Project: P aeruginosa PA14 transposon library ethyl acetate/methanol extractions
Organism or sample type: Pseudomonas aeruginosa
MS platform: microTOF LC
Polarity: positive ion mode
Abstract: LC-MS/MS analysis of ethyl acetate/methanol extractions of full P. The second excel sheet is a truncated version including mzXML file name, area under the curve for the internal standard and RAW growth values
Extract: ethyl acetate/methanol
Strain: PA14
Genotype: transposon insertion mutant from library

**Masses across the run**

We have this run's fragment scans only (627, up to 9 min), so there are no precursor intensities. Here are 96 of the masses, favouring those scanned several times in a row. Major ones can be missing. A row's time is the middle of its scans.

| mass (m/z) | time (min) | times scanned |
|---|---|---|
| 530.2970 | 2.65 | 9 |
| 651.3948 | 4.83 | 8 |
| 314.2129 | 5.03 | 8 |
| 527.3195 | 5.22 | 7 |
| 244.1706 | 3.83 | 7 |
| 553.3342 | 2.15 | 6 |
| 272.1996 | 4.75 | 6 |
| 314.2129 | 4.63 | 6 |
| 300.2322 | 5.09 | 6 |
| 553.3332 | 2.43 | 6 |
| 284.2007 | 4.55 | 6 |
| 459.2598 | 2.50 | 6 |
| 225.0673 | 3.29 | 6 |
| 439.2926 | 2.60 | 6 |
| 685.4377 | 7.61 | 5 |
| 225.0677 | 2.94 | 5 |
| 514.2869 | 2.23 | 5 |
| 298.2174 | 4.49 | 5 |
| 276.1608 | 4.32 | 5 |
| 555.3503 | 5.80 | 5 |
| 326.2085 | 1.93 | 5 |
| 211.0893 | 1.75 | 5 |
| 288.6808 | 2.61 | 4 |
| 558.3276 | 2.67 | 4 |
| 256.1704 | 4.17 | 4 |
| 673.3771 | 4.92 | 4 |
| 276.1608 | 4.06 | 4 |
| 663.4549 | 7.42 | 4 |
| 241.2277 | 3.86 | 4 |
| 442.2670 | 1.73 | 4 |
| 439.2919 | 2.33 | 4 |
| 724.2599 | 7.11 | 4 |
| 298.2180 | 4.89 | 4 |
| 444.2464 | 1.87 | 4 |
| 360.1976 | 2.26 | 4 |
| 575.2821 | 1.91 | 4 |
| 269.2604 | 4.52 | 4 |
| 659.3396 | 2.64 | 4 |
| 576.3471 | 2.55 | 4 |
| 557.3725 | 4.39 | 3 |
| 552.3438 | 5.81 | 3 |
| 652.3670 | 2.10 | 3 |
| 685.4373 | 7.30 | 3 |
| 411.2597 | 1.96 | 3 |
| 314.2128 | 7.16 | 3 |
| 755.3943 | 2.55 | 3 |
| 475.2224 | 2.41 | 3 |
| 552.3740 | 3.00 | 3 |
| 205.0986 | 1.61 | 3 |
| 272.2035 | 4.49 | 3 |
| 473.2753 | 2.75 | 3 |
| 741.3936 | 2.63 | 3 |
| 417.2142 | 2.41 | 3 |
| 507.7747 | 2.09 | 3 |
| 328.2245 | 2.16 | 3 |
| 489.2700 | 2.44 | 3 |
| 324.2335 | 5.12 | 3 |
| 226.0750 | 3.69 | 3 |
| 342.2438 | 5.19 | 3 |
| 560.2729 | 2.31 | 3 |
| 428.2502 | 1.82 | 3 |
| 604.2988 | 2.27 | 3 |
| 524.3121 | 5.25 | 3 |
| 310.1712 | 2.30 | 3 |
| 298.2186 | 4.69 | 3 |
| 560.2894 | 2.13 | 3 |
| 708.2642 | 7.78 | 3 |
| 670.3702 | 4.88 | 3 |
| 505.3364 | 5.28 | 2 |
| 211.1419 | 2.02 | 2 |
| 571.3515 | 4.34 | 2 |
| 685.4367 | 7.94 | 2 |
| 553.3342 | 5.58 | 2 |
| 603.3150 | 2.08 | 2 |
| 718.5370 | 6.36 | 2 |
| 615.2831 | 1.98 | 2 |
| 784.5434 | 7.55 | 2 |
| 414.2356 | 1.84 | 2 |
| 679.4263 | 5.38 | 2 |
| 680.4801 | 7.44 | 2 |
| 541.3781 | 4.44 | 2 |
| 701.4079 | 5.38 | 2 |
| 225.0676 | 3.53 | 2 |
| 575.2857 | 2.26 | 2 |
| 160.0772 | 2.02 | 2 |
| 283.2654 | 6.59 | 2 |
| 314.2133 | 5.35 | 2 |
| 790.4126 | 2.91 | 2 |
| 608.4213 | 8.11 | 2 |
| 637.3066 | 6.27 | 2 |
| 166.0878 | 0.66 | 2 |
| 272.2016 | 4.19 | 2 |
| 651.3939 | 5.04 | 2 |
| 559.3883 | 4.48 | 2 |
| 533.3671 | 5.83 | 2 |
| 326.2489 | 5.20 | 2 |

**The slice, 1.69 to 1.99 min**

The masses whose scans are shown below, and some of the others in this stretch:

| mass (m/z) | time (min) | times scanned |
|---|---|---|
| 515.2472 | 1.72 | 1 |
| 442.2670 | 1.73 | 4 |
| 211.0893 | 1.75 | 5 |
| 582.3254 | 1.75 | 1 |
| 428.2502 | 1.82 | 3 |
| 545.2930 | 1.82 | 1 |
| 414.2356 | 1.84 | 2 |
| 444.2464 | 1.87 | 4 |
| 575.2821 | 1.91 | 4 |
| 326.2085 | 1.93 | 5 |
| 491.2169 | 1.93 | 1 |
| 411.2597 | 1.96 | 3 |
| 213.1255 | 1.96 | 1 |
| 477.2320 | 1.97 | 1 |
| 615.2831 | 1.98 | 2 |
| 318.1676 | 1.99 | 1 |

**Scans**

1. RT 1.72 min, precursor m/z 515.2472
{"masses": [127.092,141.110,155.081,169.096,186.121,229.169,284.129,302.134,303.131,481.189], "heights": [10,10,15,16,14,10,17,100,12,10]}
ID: Likely formula C21H34N6O9 ([M+H]+, ion C21H35N6O9+). Estimated probability 0.90. Class: Carboxylic acids and derivatives. This scan alone may not settle the call.
Annotated peaks:
- m/z 155.081 C7H11N2O2+
- m/z 169.096 C8H13N2O2+
- m/z 229.169 C15H21N2+
- m/z 302.134 C12H20N3O6+
Structure candidates for C21H34N6O9 [M+H]+, most likely first:
- CC(C)C(NC(=O)C(N)CC(N)=O)C(=O)N1CCCC1C(=O)NCC(=O)NC(CCC(=O)O)C(=O)O (in silico) (0.19)
- none of these (0.81)

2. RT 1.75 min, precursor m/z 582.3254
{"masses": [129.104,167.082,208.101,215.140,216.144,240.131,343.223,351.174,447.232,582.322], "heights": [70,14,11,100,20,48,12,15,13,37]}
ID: Likely formula C26H43N7O8 ([M+H]+, ion C26H44N7O8+). Estimated probability 0.88. Class: Polypeptides. This scan alone may not settle the call.
Annotated peaks:
- m/z 129.104 C6H13N2O+
- m/z 167.082 C8H11N2O2+
- m/z 215.140 C10H19N2O3+
- m/z 240.131 C6H18N5O5+
- m/z 447.232 C21H31N6O5+
- m/z 582.322 precursor
Structure candidates for C26H43N7O8 [M+H]+, most likely first:
- CC(C)C(NC(=O)C1CCCN1C(=O)C(CCCCN)NC(=O)C(CCC(N)=O)NC(=O)C1CCC(=O)N1)C(=O)O (in silico) (0.14)
- none of these (0.86)

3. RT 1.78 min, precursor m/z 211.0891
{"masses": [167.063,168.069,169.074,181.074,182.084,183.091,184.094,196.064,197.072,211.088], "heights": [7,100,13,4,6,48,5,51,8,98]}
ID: Likely Pyocyanin, C[n+]1c2ccccc2nc2c([O-])cccc21 (C13H10N2O, [M+H]+). Estimated probability 0.89.
Annotated peaks:
- m/z 181.074 C12H9N2+
- m/z 183.091 C12H11N2+
- m/z 197.072 C12H9N2O+
- m/z 211.088 precursor
Structure candidates for C13H10N2O [M+H]+, most likely first:
- Pyocyanin, C[n+]1c2ccccc2nc2c([O-])cccc21 (0.89)
- none of these (0.11)

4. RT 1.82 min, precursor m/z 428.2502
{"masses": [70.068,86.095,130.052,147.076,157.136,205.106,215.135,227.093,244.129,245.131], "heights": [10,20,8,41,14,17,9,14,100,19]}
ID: Likely formula C19H33N5O6 ([M+H]+, ion C19H34N5O6+). This scan alone may not settle the call. Estimated probability 0.90.
Annotated peaks:
- m/z 86.095 C5H12N+
- m/z 147.076 C5H11N2O3+
- m/z 244.129 C10H18N3O4+
Structure candidates for C19H33N5O6 [M+H]+, most likely first:
- CCC(C)C(NC(=O)C(C)N)C(=O)N1CCCC1C(=O)NC(CCC(N)=O)C(=O)O (in silico) (0.11)
- CC(C)CC(NC(=O)C(C)N)C(=O)N1CCCC1C(=O)NC(CCC(N)=O)C(=O)O (in silico) (0.07)
- none of these (0.82)

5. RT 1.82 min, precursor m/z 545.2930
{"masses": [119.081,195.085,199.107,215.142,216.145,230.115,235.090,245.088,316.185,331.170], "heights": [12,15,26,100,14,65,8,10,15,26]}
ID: Likely formula C23H40N6O9 ([M+H]+, ion C23H41N6O9+). This scan alone may not settle the call. Estimated probability 0.84.
Annotated peaks:
- m/z 119.081 C4H11N2O2+
- m/z 199.107 C9H15N2O3+
- m/z 215.142 C15H19O+
- m/z 235.090 C8H15N2O6+
Structure candidates for C23H40N6O9 [M+H]+, most likely first:
- CC(C)C(NC(=O)C1CCCN1C(=O)C(NC(=O)C(CCC(N)=O)NC(=O)C(N)C(C)O)C(C)O)C(=O)O (in silico) (0.15)
- none of these (0.85)

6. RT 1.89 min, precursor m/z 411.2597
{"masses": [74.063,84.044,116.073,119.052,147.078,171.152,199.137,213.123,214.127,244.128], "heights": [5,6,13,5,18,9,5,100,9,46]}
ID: Tentatively CC(C)C(N)C(=O)NC(C(=O)N1CCCC1C(=O)N1CCCC1C(=O)O)C(C)C or a related isomer (C20H34N4O5, [M+H]+). Estimated probability 0.66. Class: Polypeptides.
Annotated peaks:
- m/z 84.044 C4H6NO+
- m/z 147.078 C5H11N2O3+
- m/z 213.123 C10H17N2O3+
- m/z 244.128 C10H18N3O4+

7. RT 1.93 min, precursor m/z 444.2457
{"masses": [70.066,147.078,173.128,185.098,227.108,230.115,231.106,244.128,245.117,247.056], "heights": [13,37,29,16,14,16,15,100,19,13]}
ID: Likely formula C19H33N5O7 ([M+H]+, ion C19H34N5O7+). This scan alone may not settle the call. Estimated probability 0.79.
Annotated peaks:
- m/z 70.066 C4H8N+
- m/z 147.078 C5H11N2O3+
- m/z 173.128 C8H17N2O2+
- m/z 185.098 C13H13O+
- m/z 227.108 C15H15O2+
- m/z 244.128 C10H18N3O4+
- m/z 247.056 C8H11N2O7+
Structure candidates for C19H33N5O7 [M+H]+, most likely first:
- CC(C)C(NC(=O)C1CCCN1C(=O)C(NC(=O)C(N)CCC(N)=O)C(C)O)C(=O)O (in silico) (0.10)
- none of these (0.90)

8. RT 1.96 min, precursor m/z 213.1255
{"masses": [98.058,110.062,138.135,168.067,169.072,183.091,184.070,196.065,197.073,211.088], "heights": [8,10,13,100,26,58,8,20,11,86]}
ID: Best ion formula, uncertain: C10H17N2O3+. May be an in-source fragment. Much of the strong signal is not assigned to this ion.

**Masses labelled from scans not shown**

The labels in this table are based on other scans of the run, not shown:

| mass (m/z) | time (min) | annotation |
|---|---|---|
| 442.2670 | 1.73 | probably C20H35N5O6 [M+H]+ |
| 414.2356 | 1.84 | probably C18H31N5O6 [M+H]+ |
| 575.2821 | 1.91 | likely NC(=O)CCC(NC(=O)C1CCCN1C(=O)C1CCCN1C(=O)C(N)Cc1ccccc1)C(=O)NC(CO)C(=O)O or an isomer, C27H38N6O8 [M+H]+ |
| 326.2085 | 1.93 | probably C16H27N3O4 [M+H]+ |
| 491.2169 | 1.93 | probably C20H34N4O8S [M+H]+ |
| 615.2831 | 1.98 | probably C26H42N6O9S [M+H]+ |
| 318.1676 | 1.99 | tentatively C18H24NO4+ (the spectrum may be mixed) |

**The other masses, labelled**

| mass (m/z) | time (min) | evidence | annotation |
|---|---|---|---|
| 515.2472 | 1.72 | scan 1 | probably C21H34N6O9 [M+H]+ |
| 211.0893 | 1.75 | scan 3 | likely Pyocyanin, C13H10N2O [M+H]+ |
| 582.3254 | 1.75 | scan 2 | probably C26H43N7O8 [M+H]+ |
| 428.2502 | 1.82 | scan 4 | probably C19H33N5O6 [M+H]+ |
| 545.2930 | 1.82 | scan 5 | probably C23H40N6O9 [M+H]+ |
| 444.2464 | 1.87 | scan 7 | probably C19H33N5O7 [M+H]+ |
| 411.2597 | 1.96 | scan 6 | tentatively CC(C)C(N)C(=O)NC(C(=O)N1CCCC1C(=O)N1CCCC1C(=O)O)C(C)C or an isomer, C20H34N4O5 [M+H]+ |
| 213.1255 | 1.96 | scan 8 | tentatively C10H17N2O3+ (the spectrum may be mixed) |
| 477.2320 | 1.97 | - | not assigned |